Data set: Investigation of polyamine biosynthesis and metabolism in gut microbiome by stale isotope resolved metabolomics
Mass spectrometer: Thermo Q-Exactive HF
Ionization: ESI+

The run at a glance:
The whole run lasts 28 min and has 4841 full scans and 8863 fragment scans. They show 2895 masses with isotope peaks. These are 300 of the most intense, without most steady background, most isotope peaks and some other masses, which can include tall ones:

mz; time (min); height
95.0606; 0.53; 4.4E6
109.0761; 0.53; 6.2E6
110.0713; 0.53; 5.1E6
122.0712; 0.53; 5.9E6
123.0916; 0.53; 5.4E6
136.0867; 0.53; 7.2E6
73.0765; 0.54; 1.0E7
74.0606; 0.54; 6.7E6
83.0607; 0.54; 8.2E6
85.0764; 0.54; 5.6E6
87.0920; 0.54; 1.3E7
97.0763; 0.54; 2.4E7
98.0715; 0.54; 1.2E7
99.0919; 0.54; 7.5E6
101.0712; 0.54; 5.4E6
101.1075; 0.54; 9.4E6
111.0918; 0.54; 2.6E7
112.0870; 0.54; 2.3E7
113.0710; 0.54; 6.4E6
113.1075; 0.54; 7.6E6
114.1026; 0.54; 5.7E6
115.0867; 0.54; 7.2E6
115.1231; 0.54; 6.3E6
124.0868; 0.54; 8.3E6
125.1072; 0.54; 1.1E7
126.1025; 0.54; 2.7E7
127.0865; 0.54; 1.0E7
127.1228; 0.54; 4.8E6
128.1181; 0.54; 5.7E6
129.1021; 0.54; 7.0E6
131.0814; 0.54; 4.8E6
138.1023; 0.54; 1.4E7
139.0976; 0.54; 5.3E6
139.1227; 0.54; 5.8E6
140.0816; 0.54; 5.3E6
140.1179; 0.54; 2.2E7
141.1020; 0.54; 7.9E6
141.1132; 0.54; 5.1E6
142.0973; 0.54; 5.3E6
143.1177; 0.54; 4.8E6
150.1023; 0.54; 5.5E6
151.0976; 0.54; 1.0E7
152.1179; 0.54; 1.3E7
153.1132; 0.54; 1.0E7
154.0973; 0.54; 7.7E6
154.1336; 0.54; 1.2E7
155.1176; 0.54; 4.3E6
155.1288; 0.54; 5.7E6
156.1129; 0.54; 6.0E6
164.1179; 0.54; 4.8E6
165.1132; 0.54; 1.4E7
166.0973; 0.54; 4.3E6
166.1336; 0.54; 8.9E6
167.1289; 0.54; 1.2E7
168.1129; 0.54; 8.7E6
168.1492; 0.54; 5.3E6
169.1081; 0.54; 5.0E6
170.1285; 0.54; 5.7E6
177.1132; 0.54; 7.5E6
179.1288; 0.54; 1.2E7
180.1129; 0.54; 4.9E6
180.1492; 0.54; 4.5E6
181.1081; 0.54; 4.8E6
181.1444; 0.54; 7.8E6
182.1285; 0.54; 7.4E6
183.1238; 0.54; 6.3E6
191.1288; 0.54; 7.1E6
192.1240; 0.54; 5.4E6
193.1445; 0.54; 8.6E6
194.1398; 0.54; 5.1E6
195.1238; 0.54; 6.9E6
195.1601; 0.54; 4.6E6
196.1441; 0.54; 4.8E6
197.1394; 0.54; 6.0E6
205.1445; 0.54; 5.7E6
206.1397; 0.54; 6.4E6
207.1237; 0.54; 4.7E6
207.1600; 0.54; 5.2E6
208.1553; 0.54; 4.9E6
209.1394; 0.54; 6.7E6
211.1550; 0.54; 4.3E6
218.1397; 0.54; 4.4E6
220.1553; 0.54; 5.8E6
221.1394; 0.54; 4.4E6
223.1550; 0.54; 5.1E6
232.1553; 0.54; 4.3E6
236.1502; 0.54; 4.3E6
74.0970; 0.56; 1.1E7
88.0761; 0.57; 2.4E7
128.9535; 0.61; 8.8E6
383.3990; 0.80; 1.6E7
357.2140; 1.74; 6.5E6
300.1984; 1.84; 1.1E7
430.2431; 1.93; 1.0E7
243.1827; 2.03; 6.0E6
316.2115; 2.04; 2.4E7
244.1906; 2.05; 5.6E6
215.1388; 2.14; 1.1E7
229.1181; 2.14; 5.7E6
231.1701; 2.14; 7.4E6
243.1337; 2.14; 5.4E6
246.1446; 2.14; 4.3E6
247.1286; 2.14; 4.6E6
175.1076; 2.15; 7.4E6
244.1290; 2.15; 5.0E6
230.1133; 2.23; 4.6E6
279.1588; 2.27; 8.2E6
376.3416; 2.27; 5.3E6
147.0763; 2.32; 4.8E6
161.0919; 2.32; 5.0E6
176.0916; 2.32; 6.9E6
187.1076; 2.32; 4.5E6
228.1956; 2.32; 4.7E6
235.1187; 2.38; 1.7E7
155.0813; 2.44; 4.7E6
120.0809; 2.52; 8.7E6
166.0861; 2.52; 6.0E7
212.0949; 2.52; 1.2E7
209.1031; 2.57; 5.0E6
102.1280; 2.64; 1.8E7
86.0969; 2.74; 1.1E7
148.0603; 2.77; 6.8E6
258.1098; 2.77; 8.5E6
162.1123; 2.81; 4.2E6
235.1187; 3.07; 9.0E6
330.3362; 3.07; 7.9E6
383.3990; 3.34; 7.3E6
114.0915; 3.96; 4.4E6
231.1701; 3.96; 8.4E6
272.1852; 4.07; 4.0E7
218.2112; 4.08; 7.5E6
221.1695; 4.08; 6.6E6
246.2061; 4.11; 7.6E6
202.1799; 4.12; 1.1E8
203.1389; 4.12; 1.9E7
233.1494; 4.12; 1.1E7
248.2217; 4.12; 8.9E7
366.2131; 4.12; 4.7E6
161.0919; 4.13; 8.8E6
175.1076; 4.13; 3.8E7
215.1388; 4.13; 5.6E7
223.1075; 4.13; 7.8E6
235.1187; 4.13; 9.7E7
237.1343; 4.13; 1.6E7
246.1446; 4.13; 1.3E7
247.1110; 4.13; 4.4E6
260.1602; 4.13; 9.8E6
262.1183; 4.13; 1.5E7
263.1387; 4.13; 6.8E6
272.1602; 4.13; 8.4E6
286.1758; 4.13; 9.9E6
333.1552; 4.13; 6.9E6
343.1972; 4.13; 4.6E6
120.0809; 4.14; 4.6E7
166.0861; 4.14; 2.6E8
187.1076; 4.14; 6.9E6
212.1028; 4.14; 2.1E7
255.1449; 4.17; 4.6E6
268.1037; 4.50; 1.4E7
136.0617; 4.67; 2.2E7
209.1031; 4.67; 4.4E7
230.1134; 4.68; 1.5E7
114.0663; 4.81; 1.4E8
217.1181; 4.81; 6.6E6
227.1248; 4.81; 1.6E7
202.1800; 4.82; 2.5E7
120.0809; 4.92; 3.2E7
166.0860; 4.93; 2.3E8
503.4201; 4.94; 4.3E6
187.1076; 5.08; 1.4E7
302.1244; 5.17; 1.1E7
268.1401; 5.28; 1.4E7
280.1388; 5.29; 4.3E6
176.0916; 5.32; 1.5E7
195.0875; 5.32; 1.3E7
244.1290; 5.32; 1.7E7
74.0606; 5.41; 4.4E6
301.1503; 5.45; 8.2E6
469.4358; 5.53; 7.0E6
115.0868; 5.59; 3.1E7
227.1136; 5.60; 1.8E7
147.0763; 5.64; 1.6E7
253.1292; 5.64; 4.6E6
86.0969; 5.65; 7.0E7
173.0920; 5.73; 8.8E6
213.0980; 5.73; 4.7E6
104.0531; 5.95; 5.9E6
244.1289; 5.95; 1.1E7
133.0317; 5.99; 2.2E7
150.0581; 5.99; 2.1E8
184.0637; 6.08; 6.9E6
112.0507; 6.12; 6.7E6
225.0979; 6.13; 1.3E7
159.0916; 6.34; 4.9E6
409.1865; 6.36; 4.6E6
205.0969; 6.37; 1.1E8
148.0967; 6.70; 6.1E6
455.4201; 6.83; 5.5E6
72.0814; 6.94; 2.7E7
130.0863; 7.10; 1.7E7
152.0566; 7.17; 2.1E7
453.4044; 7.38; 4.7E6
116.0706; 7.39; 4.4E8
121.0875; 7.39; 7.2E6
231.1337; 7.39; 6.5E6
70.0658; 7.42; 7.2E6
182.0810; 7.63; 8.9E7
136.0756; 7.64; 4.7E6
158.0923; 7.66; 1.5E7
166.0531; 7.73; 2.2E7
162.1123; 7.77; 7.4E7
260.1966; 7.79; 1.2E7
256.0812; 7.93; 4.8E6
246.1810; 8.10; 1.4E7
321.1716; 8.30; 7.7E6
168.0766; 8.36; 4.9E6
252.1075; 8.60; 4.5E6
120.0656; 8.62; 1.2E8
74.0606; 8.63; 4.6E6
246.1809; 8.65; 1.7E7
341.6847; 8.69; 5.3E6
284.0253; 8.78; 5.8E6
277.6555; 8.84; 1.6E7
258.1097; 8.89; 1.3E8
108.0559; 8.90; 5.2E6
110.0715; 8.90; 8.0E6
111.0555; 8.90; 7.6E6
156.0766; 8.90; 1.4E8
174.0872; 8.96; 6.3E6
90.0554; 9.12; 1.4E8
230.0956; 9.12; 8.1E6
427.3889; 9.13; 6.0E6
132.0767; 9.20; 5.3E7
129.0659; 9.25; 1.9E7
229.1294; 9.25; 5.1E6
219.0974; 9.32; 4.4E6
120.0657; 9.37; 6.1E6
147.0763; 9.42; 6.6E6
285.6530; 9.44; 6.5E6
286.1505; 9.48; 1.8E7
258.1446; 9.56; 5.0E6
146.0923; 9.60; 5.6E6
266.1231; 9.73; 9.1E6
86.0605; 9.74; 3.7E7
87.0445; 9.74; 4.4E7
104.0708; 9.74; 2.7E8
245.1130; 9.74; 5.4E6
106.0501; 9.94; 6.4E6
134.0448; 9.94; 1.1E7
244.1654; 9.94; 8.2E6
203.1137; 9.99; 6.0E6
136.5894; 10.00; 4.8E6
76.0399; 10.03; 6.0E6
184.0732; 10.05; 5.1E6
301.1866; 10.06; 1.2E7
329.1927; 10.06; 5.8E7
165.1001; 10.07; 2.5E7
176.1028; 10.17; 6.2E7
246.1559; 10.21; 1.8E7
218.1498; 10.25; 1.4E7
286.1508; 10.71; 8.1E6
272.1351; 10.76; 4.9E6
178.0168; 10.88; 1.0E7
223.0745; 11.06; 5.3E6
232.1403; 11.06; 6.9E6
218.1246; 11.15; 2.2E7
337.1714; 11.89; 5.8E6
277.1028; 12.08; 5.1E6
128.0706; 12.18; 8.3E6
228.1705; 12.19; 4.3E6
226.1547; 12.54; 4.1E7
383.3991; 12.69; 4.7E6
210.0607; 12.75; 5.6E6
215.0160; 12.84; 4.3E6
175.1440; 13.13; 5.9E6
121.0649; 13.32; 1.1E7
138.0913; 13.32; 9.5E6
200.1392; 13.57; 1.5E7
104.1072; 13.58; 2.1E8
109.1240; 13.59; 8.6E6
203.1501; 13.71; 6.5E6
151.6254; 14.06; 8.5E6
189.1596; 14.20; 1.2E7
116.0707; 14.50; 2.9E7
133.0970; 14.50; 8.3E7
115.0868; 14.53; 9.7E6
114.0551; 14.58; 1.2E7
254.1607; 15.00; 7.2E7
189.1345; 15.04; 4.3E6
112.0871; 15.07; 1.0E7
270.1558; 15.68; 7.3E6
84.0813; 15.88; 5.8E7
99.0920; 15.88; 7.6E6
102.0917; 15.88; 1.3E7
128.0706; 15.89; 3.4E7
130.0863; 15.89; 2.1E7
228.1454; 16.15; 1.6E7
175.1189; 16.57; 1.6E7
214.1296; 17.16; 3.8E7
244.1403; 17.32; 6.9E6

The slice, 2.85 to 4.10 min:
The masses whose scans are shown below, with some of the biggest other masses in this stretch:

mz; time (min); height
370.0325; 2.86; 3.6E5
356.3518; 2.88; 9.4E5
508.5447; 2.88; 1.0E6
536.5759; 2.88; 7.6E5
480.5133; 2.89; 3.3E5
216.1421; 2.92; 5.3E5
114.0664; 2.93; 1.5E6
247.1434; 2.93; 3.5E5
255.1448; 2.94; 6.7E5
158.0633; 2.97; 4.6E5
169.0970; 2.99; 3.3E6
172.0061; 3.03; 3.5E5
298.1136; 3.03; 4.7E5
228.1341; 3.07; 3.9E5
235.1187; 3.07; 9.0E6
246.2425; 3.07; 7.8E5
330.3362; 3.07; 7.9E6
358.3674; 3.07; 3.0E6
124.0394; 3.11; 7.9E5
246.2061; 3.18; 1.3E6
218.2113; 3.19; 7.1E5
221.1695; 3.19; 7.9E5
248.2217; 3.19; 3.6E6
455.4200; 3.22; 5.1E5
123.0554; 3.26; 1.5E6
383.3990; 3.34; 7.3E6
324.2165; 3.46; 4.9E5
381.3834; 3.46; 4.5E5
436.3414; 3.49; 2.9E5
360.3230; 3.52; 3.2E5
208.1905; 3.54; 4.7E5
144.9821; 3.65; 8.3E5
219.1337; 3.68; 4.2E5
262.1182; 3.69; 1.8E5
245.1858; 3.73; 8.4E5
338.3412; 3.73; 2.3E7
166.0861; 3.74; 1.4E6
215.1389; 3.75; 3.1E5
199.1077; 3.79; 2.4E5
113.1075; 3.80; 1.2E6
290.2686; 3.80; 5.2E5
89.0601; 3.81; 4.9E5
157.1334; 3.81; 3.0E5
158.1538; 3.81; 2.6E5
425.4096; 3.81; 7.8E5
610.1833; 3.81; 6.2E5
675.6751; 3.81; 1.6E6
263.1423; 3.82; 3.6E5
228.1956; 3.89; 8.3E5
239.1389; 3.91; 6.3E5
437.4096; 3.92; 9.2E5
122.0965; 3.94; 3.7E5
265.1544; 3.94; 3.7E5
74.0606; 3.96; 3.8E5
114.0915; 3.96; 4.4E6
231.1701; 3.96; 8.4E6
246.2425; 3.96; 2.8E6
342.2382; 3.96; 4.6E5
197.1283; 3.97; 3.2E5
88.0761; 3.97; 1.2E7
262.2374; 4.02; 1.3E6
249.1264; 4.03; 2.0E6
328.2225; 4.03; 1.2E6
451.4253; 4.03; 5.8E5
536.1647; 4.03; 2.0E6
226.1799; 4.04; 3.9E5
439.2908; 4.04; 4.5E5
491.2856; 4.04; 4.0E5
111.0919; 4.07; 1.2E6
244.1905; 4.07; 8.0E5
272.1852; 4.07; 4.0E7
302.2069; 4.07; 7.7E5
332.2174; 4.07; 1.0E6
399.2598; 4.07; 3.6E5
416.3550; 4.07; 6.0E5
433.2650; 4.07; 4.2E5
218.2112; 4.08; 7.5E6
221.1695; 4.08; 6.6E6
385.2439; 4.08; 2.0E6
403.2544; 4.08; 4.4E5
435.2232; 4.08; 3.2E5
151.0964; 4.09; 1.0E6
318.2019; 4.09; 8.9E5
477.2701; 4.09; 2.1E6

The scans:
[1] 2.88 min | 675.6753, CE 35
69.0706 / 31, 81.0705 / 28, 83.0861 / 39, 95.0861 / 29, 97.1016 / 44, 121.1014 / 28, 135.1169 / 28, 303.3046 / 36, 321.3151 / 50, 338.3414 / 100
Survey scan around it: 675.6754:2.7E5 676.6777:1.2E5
Ion formula C44H87N2O2+; adduct and structure open. Likely class: Fatty Acyls.
Fragment ions: 69.0706: C5H9+; 81.0705: C6H9+; 83.0861: C6H11+; 95.0861: C7H11+; 97.1016: C7H13+; 121.1014: C9H13+; 135.1169: C10H15+; 303.3046: C22H39+; 321.3151: C22H41O+; 338.3414: C22H44NO+

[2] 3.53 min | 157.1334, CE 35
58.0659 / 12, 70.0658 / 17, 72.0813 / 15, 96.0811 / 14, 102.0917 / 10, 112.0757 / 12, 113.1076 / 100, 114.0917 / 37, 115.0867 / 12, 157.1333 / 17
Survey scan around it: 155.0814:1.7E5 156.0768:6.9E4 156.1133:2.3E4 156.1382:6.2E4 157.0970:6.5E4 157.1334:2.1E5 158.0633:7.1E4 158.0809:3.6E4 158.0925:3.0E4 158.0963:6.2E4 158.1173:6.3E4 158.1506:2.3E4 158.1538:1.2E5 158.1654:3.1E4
Likely formula C8H16N2O ([M+H]+, ion C8H17N2O+).
Fragment ions: 58.0659: C3H8N+; 70.0658: C4H8N+; 72.0813: C4H10N+; 96.0811: C6H10N+; 102.0917: C5H12NO+; 112.0757: C6H10NO+; 113.1076: C6H13N2+; 114.0917: C6H12NO+; 115.0867: C5H11N2O+; 157.1333: precursor

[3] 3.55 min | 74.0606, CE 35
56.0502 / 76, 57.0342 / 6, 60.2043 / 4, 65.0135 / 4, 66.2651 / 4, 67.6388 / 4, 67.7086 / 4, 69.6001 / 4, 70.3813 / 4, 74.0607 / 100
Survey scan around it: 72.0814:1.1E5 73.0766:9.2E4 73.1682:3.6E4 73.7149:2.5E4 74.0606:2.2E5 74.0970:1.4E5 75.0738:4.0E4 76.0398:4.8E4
Ion formula probably C3H8NO+.
Fragment ions: 56.0502: C3H6N+; 57.0342: C3H5O+; 74.0607: precursor
Structure candidates for C3H7NO [M+H]+, most likely first: N-Methylacetamide, CNC(C)=O, p=7%; 1-methylaziridin-2-ol, CN1CC1O, p=6%; 3-methylaziridin-2-ol, CC1NC1O, p=5%; Aminoacetone, CC(=O)CN, p=4%; Acetone oxime, CC(C)=NO, p=3%; something else, p=75%

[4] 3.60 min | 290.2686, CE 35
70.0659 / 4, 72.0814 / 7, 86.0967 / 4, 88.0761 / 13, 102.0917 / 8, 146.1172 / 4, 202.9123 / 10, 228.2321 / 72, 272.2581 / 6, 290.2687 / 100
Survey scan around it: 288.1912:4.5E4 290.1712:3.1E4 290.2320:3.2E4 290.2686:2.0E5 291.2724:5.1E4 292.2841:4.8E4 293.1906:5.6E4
Likely formula C16H35NO3 ([M+H]+, ion C16H36NO3+).
Fragment ions: 70.0659: C4H8N+; 72.0814: C4H10N+; 86.0967: C5H12N+; 88.0761: C4H10NO+; 102.0917: C5H12NO+; 146.1172: C7H16NO2+; 228.2321: C14H30NO+; 272.2581: C16H34NO2+; 290.2687: precursor
Structure candidates for C16H35NO3 [M+H]+, most likely first: N,N-bis(2-hydroxyethyl)dodecan-1-amine oxide, CCCCCCCCCCCC[N+]([O-])(CCO)CCO, p=23%; 2-[decyl-[2-(2-hydroxyethoxy)ethyl]amino]ethanol, CCCCCCCCCCN(CCO)CCOCCO, p=21%; 1-[bis(2-hydroxyethyl)amino]dodecan-2-ol, CCCCCCCCCCC(O)CN(CCO)CCO, p=5%; something else, p=51%

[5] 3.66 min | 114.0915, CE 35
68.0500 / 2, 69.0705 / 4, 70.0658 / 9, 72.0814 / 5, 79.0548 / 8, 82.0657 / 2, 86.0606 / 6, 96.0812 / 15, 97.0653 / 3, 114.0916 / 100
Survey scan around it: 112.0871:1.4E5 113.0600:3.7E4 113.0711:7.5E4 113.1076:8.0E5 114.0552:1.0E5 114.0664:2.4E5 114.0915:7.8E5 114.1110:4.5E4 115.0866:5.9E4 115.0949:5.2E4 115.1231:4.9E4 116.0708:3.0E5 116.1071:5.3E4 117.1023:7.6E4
Ion formula C6H12NO+; adduct and structure open.
Fragment ions: 68.0500: C4H6N+; 69.0705: C5H9+; 70.0658: C4H8N+; 72.0814: C4H10N+; 79.0548: C6H7+; 82.0657: C5H8N+; 86.0606: C4H8NO+; 96.0812: C6H10N+; 97.0653: C6H9O+; 114.0916: precursor

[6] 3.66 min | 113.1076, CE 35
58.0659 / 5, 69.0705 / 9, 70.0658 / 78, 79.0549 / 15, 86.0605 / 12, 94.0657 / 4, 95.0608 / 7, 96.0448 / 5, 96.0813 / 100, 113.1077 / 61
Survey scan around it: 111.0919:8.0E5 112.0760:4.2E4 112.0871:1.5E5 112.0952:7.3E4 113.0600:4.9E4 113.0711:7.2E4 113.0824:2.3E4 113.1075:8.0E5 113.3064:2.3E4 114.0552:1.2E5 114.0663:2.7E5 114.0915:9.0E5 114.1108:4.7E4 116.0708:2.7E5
Likely formula C6H12N2 ([M+H]+, ion C6H13N2+).
Fragment ions: 58.0659: C3H8N+; 69.0705: C5H9+; 70.0658: C4H8N+; 96.0813: C6H10N+; 113.1077: precursor

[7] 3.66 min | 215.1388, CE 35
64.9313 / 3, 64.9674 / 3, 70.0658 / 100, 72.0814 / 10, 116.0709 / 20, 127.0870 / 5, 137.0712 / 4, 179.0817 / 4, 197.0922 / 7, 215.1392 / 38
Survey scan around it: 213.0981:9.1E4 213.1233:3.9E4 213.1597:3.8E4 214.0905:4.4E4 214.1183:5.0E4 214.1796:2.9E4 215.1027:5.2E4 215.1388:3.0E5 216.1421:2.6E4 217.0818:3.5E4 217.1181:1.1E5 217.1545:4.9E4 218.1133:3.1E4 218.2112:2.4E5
Likely formula C10H18N2O3 ([M+H]+, ion C10H19N2O3+). Likely class: Carboxylic acids and derivatives.
Fragment ions: 70.0658: C4H8N+; 72.0814: C4H10N+; 116.0709: C5H10NO2+; 127.0870: C6H11N2O+; 137.0712: C7H9N2O+; 215.1392: precursor

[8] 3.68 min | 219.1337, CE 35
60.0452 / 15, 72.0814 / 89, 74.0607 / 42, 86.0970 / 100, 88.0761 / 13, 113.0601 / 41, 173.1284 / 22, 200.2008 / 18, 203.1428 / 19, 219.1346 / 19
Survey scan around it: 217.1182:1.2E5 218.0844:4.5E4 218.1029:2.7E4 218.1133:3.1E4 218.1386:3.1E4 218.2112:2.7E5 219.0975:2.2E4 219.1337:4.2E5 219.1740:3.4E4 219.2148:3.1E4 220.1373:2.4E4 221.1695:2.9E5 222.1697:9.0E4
Likely formula C9H18N2O4 ([M+H]+, ion C9H19N2O4+). Likely class: Carboxylic acids and derivatives.
Fragment ions: 60.0452: C2H6NO+; 72.0814: C4H10N+; 74.0607: C3H8NO+; 86.0970: C5H12N+; 88.0761: C4H10NO+; 113.0601: C6H9O2+; 173.1284: C8H17N2O2+; 219.1346: precursor

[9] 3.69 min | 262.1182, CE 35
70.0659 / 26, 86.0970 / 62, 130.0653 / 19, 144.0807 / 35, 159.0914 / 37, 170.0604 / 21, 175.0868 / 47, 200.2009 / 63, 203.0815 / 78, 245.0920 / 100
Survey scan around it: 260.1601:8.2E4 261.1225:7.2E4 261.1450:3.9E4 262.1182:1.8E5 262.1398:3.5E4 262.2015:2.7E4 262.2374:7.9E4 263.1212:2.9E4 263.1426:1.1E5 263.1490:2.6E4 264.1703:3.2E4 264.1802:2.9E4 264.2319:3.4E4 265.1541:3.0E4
Likely formula C13H15N3O3 ([M+H]+, ion C13H16N3O3+).
Fragment ions: 70.0659: C4H8N+; 86.0970: C5H12N+; 130.0653: C9H8N+; 144.0807: C10H10N+; 159.0914: C10H11N2+; 170.0604: C11H8NO+; 175.0868: C10H11N2O+; 203.0815: C11H11N2O2+; 245.0920: C13H13N2O3+
Structure candidates for C13H15N3O3 [M+H]+, most likely first: Trp-gly, NC(Cc1c[nH]c2ccccc12)C(=O)NCC(=O)O, p=12%; something else, p=88%

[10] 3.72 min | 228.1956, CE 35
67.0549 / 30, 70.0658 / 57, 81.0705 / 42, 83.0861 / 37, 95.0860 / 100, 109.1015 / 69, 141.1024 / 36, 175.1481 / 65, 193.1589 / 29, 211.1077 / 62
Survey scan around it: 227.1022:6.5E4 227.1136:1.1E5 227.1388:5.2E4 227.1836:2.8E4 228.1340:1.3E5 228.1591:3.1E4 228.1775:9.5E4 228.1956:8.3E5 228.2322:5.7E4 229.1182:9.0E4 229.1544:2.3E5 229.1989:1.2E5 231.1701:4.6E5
Ion formula C13H26NO2+; adduct and structure open.
Fragment ions: 67.0549: C5H7+; 81.0705: C6H9+; 83.0861: C6H11+; 95.0860: C7H11+; 109.1015: C8H13+; 175.1481: C13H19+; 193.1589: C13H21O+

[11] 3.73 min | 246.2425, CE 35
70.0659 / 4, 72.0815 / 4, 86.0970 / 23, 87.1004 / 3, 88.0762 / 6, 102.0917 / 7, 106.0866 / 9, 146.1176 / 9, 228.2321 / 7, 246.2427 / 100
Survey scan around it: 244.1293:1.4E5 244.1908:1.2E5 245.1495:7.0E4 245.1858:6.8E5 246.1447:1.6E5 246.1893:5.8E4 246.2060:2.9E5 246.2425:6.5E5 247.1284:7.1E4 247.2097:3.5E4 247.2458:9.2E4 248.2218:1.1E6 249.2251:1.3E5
Ion formula C14H32NO2+; adduct and structure open.
Fragment ions: 228.2321: C14H30NO+; 246.2427: precursor

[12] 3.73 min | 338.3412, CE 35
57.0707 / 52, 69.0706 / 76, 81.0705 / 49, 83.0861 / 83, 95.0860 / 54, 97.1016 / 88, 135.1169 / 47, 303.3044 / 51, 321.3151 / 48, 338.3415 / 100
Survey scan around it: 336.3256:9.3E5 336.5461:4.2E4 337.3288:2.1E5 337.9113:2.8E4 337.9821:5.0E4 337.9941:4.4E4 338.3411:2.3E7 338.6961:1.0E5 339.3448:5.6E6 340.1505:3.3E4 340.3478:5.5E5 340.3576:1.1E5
Ion formula C22H44NO+; adduct and structure open. Likely class: Fatty Acyls. Possibly formed in the source.
Fragment ions: 57.0707: C4H9+; 69.0706: C5H9+; 81.0705: C6H9+; 83.0861: C6H11+; 95.0860: C7H11+; 97.1016: C7H13+; 135.1169: C10H15+; 303.3044: C22H39+; 321.3151: C22H41O+; 338.3415: precursor

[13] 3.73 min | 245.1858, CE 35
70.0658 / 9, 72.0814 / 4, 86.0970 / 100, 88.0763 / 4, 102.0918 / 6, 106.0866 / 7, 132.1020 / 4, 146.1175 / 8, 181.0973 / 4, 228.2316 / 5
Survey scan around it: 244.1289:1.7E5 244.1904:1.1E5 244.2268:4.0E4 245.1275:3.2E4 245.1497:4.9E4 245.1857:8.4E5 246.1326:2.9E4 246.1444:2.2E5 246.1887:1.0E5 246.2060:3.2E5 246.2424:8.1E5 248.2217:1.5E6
Formula C12H24N2O3, ion [M+H]+. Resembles H-Leu-Ile-OH (CCC(C)C(NC(=O)C(N)CC(C)C)C(=O)O) but not peak for peak; possibly an isomer. The isomer Leucylleucine (CC(C)CC(N)C(=O)NC(CC(C)C)C(=O)O) fits about as well. Compound class: Carboxylic acids and derivatives.
Fragment ions: 70.0658: C4H8N+; 72.0814: C4H10N+; 86.0970: C5H12N+; 132.1020: C6H14NO2+; 146.1175: C7H16NO2+

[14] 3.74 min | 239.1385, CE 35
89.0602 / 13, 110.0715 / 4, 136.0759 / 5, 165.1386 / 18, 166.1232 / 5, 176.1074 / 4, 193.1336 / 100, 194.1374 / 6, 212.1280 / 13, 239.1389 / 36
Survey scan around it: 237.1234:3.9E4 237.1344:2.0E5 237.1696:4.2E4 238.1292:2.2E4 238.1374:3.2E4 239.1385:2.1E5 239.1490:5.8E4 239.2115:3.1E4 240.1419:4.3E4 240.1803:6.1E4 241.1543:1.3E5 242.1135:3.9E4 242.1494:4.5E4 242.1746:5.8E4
Likely formula C12H18N2O3 ([M+H]+, ion C12H19N2O3+).
Fragment ions: 136.0759: C8H10NO+; 165.1386: C10H17N2+; 166.1232: C10H16NO+; 176.1074: C11H14NO+; 193.1336: C11H17N2O+; 212.1280: C11H18NO3+; 239.1389: precursor

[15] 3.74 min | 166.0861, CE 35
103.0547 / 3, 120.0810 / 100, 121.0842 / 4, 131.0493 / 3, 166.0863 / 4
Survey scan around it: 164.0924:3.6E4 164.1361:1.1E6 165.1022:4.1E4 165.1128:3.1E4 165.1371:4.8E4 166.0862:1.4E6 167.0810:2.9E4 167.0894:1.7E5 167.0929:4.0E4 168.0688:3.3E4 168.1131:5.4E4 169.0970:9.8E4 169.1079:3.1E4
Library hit: Phenylalanine; C9H11NO2; [M+H]+; C(=O)(O)C(N)Cc1ccccc1. Compound class: Organic acids and derivatives > Carboxylic acids and derivatives.
Fragment ions: 103.0547: C8H7+; 120.0810: C8H10N+; 131.0493: C9H7O+; 166.0863: precursor

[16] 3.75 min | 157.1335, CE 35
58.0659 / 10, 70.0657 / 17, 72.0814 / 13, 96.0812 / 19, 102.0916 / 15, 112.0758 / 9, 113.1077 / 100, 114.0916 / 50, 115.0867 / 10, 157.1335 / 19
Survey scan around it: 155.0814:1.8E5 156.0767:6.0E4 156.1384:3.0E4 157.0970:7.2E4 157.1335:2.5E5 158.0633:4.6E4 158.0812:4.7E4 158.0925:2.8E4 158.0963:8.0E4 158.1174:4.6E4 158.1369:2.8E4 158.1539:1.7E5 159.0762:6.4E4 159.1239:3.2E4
Likely formula C8H16N2O ([M+H]+, ion C8H17N2O+).
Fragment ions: 58.0659: C3H8N+; 70.0657: C4H8N+; 72.0814: C4H10N+; 96.0812: C6H10N+; 102.0916: C5H12NO+; 112.0758: C6H10NO+; 113.1077: C6H13N2+; 114.0916: C6H12NO+; 115.0867: C5H11N2O+; 157.1335: precursor

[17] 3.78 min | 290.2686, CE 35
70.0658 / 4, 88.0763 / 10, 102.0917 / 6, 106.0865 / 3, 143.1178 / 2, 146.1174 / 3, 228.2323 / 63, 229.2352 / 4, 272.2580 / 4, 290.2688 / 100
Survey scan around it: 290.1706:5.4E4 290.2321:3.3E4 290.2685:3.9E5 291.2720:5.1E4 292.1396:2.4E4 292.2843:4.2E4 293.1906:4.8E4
Likely formula C16H35NO3 ([M+H]+, ion C16H36NO3+).
Fragment ions: 70.0658: C4H8N+; 88.0763: C4H10NO+; 102.0917: C5H12NO+; 106.0865: C4H12NO2+; 146.1174: C7H16NO2+; 228.2323: C14H30NO+; 290.2688: precursor
Structure candidates for C16H35NO3 [M+H]+, most likely first: N,N-bis(2-hydroxyethyl)dodecan-1-amine oxide, CCCCCCCCCCCC[N+]([O-])(CCO)CCO, p=23%; 2-[decyl-[2-(2-hydroxyethoxy)ethyl]amino]ethanol, CCCCCCCCCCN(CCO)CCOCCO, p=21%; 1-[bis(2-hydroxyethyl)amino]dodecan-2-ol, CCCCCCCCCCC(O)CN(CCO)CCO, p=5%; something else, p=51%

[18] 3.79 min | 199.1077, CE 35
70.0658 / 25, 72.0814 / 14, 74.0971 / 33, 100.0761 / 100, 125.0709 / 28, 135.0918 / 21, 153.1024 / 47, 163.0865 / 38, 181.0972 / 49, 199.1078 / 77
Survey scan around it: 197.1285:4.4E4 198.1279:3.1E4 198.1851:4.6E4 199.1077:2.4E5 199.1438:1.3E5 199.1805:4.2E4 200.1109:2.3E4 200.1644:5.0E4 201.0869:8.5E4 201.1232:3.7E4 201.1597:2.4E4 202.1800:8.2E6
Likely formula C9H14N2O3 ([M+H]+, ion C9H15N2O3+).
Fragment ions: 70.0658: C4H8N+; 72.0814: C4H10N+; 74.0971: C4H12N+; 100.0761: C5H10NO+; 125.0709: C6H9N2O+; 135.0918: C8H11N2+; 153.1024: C8H13N2O+; 163.0865: C9H11N2O+; 181.0972: C9H13N2O2+; 199.1078: precursor
Structure candidates for C9H14N2O3 [M+H]+, most likely first: 2-Methyl-3-(2',3',4'-trihydroxybutyl)pyrazine, Cc1nccnc1CC(O)C(O)CO, p=9%; 4-(6-methylpyrazin-2-yl)butane-1,2,3-triol, Cc1cncc(CC(O)C(O)CO)n1, p=8%; something else, p=83%

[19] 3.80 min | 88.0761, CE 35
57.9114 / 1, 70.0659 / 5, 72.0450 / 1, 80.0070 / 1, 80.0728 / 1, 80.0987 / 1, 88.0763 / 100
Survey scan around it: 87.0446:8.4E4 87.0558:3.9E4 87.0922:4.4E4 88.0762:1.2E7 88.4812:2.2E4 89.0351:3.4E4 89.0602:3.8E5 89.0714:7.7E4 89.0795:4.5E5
Precursor loses H2O to 70.0659. By mass alone: 72.0450 C3H6NO+. No confident formula. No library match.

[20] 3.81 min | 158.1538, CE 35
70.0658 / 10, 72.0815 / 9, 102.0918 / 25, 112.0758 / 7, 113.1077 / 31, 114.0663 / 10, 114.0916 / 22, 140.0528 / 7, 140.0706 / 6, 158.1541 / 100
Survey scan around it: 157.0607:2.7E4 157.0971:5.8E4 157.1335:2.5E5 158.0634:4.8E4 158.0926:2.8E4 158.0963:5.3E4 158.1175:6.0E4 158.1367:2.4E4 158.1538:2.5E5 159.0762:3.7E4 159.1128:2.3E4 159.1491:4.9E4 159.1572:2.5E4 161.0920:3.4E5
Likely formula C9H19NO ([M+H]+, ion C9H20NO+).
Fragment ions: 70.0658: C4H8N+; 72.0815: C4H10N+; 102.0918: C5H12NO+; 114.0916: C6H12NO+; 158.1541: precursor

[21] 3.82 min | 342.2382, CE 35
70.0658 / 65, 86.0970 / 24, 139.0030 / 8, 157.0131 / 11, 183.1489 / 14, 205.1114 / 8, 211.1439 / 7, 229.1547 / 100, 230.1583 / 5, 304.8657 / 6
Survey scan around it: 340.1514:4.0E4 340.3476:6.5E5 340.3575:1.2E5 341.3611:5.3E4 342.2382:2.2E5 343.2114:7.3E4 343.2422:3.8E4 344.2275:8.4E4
Putatively diprotin A (C17H31N3O4, [M+H]+): CCC(C)C(N)C(=O)N1CCCC1C(=O)NC(C(=O)O)C(C)CC No standard was run, so an isomer is possible. (Carboxylic acids and derivatives).
Fragment ions: 70.0658: C4H8N+; 86.0970: C5H12N+; 183.1489: C10H19N2O+; 211.1439: C11H19N2O2+; 229.1547: C11H21N2O3+

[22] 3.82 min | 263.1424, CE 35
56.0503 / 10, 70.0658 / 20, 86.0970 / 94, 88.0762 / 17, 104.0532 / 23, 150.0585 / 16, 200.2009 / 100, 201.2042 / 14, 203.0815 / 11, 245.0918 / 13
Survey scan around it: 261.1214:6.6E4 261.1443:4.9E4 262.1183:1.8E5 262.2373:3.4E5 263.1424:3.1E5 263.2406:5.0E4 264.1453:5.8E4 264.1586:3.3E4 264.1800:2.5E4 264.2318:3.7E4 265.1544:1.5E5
Ion formula probably C11H23N2O3S+. Likely class: Carboxylic acids and derivatives.
Fragment ions: 56.0503: C3H6N+; 70.0658: C4H8N+; 86.0970: C5H12N+; 88.0762: C4H10NO+; 104.0532: C4H10NS+; 150.0585: C5H12NO2S+

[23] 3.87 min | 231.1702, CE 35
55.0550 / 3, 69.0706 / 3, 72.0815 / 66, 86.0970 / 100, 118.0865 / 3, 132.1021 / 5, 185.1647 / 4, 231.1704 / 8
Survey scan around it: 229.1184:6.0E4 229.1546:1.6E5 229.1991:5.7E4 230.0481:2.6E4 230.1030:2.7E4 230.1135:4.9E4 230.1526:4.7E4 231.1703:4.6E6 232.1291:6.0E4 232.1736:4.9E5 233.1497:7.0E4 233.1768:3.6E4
Tentatively ValylIsoleucine, CCC(C)C(NC(=O)C(N)C(C)C)C(=O)O or a related isomer (C11H22N2O3, [M+H]+). Likely class: Carboxylic acids and derivatives.
Fragment ions: 72.0815: C4H10N+; 86.0970: C5H12N+; 132.1021: C6H14NO2+; 231.1704: precursor

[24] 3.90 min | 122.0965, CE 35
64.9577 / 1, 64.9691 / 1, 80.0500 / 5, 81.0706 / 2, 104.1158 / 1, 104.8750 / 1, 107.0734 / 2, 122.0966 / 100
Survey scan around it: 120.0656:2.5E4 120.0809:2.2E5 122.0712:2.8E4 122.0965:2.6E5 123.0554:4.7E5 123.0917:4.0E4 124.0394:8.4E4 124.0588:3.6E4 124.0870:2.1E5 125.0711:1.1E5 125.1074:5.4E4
Ion formula probably C8H12N+.
Fragment ions: 80.0500: C5H6N+; 81.0706: C6H9+; 107.0734: C7H9N+•; 122.0966: precursor

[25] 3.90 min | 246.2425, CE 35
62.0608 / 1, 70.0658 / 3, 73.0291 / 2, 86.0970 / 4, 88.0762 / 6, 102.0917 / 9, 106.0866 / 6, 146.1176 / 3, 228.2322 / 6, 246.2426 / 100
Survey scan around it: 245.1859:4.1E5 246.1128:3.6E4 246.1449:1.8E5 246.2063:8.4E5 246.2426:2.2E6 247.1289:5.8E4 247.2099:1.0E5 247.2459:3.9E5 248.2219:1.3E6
Ion formula C14H32NO2+; adduct and structure open.
Fragment ions: 73.0291: C3H5O2+; 228.2322: C14H30NO+; 246.2426: precursor

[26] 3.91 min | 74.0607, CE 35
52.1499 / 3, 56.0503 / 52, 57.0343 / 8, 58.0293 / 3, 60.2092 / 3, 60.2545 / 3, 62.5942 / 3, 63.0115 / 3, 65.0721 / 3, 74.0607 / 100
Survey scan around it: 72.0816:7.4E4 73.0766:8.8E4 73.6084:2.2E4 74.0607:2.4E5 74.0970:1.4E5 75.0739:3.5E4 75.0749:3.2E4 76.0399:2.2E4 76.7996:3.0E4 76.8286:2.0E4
Ion formula probably C3H8NO+.
Fragment ions: 56.0503: C3H6N+; 57.0343: C3H5O+; 58.0293: C2H4NO+; 74.0607: precursor
Structure candidates for C3H7NO [M+H]+, most likely first: N-Methylacetamide, CNC(C)=O, p=7%; Aminoacetone, CC(=O)CN, p=4%; 3-methylaziridin-2-ol, CC1NC1O, p=3%; Acetone oxime, CC(C)=NO, p=3%; 1-(methylideneamino)ethanol, C=NC(C)O, p=3%; something else, p=80%

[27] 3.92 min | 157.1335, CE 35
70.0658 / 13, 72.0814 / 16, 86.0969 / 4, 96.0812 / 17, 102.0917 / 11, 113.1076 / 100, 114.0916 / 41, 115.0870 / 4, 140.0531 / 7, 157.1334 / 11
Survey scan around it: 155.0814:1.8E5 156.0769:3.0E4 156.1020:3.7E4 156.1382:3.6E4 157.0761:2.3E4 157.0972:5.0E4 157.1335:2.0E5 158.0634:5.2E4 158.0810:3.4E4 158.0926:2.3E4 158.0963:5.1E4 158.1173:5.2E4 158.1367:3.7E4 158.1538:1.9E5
Likely formula C8H16N2O ([M+H]+, ion C8H17N2O+).
Fragment ions: 70.0658: C4H8N+; 72.0814: C4H10N+; 86.0969: C5H12N+; 96.0812: C6H10N+; 102.0917: C5H12NO+; 113.1076: C6H13N2+; 114.0916: C6H12NO+; 115.0870: C5H11N2O+; 157.1334: precursor

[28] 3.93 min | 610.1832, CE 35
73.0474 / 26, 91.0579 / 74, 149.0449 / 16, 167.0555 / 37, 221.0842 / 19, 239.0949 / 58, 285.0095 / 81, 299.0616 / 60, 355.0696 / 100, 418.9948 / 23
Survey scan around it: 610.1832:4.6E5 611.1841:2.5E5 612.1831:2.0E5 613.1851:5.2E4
Likely siloxane background ion.

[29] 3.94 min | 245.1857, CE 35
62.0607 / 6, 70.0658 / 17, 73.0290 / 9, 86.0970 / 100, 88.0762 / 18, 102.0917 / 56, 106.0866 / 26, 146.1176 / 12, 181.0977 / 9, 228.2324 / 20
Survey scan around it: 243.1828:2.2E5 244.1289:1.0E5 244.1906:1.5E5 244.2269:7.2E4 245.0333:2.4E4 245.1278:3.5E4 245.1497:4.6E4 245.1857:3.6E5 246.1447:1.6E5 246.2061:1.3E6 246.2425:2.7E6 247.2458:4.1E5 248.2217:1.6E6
Likely formula C12H24N2O3 ([M+H]+, ion C12H25N2O3+). Likely class: Carboxylic acids and derivatives.
Fragment ions: 62.0607: C2H8NO+; 70.0658: C4H8N+; 73.0290: C3H5O2+; 86.0970: C5H12N+; 88.0762: C4H10NO+; 102.0917: C5H12NO+; 106.0866: C4H12NO2+; 146.1176: C7H16NO2+

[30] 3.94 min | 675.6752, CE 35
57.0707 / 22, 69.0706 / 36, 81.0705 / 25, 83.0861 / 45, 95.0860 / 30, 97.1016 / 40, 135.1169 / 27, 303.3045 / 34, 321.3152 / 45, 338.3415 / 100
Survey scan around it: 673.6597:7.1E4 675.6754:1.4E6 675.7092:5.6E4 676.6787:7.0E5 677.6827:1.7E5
Ion formula C44H87N2O2+; adduct and structure open. Likely class: Fatty Acyls.
Fragment ions: 57.0707: C4H9+; 69.0706: C5H9+; 81.0705: C6H9+; 83.0861: C6H11+; 95.0860: C7H11+; 97.1016: C7H13+; 135.1169: C10H15+; 303.3045: C22H39+; 321.3152: C22H41O+; 338.3415: C22H44NO+

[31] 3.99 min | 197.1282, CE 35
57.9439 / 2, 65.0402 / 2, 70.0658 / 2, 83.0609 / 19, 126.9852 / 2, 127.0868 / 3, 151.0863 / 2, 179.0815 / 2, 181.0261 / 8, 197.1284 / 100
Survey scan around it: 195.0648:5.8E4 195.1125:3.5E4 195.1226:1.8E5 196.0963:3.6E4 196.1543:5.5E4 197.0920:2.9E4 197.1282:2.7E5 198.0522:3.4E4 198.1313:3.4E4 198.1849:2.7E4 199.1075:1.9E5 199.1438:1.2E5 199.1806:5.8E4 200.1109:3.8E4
Likely formula C10H16N2O2 ([M+H]+, ion C10H17N2O2+).
Fragment ions: 70.0658: C4H8N+; 83.0609: C4H7N2+; 127.0868: C6H11N2O+; 151.0863: C8H11N2O+; 197.1284: precursor

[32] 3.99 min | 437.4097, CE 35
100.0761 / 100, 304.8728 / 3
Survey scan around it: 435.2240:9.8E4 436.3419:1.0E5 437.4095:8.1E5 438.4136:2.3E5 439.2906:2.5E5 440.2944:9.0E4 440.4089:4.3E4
Ion formula probably C27H53N2O2+.
Fragment ions: 100.0761: C5H10NO+

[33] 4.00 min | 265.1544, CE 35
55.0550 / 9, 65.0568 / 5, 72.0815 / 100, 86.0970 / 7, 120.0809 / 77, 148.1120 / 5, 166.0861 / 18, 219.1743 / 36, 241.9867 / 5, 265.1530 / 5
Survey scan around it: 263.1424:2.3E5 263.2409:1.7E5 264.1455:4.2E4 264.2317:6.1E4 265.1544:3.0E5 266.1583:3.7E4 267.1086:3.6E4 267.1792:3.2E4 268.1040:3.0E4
Likely Valylphenylalanine, CC(C)C(N)C(=O)NC(Cc1ccccc1)C(=O)O or a close isomer (C14H20N2O3, [M+H]+). Likely class: Carboxylic acids and derivatives.
Fragment ions: 55.0550: C4H7+; 72.0815: C4H10N+; 86.0970: C5H12N+; 120.0809: C8H10N+; 148.1120: C10H14N+; 166.0861: C9H12NO2+; 265.1530: precursor

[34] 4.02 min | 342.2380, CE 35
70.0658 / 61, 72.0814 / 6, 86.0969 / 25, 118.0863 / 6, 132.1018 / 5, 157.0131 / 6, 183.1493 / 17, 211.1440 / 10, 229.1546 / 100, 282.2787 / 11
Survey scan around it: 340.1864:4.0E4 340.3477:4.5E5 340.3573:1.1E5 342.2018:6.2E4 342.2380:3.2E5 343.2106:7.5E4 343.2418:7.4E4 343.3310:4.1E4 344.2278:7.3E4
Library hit: diprotin A; C17H31N3O4; [M+H]+; CCC(C)C(N)C(=O)N1CCCC1C(=O)NC(C(=O)O)C(C)CC. Stereochemistry is not determined. Class: Organic acids and derivatives / Carboxylic acids and derivatives.
Fragment ions: 70.0658: C4H8N+; 72.0814: C4H10N+; 86.0969: C5H12N+; 118.0863: C5H12NO2+; 132.1018: C6H14NO2+; 183.1493: C10H19N2O+; 211.1440: C11H19N2O2+; 229.1546: C11H21N2O3+

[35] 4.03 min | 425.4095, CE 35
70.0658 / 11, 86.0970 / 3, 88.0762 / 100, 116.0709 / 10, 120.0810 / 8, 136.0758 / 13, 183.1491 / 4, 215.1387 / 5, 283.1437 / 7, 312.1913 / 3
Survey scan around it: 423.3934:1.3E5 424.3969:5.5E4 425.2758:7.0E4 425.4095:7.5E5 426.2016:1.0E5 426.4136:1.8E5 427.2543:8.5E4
Tentative formulas, best first: C26H53N2O2+ 0.82. The first would be C26H52N2O2 as [M+H]+. If C26H53N2O2+: fragment formulas: 136.0758 C8H10NO+, 120.0810 C8H10N+, 116.0709 C5H10NO2+, 88.0762 C4H10NO+, 70.0658 C4H8N+. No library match.

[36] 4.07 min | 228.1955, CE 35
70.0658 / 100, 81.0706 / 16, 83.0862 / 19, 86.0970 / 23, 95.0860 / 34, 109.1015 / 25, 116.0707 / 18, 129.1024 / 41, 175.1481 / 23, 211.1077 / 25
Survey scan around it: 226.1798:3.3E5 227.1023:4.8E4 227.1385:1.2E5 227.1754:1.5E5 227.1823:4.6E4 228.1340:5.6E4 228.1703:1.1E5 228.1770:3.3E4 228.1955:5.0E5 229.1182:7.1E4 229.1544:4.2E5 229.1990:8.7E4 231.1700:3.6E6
Ion formula C13H26NO2+; adduct and structure open.
Fragment ions: 81.0706: C6H9+; 83.0862: C6H11+; 95.0860: C7H11+; 109.1015: C8H13+; 175.1481: C13H19+

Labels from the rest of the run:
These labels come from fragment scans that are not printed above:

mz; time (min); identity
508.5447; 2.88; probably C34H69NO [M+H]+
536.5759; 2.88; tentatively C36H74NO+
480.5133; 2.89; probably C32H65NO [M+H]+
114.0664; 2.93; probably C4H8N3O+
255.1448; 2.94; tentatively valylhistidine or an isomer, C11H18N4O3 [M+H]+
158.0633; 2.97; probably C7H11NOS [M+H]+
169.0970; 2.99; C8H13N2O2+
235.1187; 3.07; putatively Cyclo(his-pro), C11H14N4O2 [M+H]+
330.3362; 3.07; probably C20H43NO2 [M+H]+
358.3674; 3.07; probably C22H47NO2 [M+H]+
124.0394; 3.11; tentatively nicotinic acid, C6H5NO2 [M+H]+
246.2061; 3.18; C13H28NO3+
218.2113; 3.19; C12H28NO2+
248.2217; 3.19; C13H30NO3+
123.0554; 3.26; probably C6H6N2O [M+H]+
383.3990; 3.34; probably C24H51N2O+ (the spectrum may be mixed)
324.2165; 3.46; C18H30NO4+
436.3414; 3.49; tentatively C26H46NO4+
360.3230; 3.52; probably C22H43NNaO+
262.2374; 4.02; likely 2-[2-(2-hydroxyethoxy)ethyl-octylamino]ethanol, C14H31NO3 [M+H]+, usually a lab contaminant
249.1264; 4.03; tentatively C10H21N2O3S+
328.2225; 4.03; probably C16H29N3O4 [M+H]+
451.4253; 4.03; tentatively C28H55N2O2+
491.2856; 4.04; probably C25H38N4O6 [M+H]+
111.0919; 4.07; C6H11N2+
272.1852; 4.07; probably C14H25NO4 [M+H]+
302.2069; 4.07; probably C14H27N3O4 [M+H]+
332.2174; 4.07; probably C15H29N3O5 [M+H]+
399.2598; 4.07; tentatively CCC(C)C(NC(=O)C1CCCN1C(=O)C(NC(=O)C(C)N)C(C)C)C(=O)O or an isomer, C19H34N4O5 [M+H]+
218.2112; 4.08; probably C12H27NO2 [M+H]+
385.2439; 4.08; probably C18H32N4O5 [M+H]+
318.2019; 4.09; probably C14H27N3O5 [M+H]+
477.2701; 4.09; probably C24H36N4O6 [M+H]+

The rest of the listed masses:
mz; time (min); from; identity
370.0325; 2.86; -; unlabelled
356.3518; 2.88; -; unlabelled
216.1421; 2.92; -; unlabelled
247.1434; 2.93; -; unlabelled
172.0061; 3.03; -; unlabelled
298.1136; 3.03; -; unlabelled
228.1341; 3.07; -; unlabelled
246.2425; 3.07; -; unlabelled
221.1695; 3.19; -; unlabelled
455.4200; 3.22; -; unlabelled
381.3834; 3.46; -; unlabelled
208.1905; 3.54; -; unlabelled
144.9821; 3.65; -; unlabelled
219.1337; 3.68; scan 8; probably C9H18N2O4 [M+H]+
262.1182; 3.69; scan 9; probably C13H15N3O3 [M+H]+
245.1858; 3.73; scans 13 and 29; tentatively H-Leu-Ile-OH or an isomer, C12H24N2O3 [M+H]+
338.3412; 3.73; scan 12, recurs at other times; C22H44NO+ (perhaps background, or a peak's tail)
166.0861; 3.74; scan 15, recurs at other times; putatively Phenylalanine, C9H11NO2 [M+H]+ (perhaps background, or a peak's tail)
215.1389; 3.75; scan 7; probably C10H18N2O3 [M+H]+
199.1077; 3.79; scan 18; probably C9H14N2O3 [M+H]+
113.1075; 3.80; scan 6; probably C6H12N2 [M+H]+
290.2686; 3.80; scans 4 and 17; probably C16H35NO3 [M+H]+
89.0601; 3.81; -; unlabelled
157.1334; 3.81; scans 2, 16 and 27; probably C8H16N2O [M+H]+
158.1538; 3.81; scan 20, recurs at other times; probably C9H19NO [M+H]+ (perhaps background, or a peak's tail)
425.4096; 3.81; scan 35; unlabelled
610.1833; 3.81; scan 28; probably a siloxane background ion
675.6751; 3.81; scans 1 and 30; C44H87N2O2+
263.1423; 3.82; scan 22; tentatively C11H23N2O3S+
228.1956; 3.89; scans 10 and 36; C13H26NO2+
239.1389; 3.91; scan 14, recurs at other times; probably C12H18N2O3 [M+H]+ (perhaps background, or a peak's tail)
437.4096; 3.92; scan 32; tentatively C27H53N2O2+
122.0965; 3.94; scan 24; tentatively C8H12N+
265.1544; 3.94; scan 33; likely Valylphenylalanine or an isomer, C14H20N2O3 [M+H]+
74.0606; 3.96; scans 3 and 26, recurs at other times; tentatively C3H8NO+ (perhaps background, or a peak's tail)
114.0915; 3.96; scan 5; C6H12NO+
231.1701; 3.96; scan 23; tentatively ValylIsoleucine or an isomer, C11H22N2O3 [M+H]+
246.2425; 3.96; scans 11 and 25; C14H32NO2+
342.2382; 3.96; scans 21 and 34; putatively diprotin A or an isomer, C17H31N3O4 [M+H]+
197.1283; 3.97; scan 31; probably C10H16N2O2 [M+H]+
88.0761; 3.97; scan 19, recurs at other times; unlabelled (perhaps background, or a peak's tail)
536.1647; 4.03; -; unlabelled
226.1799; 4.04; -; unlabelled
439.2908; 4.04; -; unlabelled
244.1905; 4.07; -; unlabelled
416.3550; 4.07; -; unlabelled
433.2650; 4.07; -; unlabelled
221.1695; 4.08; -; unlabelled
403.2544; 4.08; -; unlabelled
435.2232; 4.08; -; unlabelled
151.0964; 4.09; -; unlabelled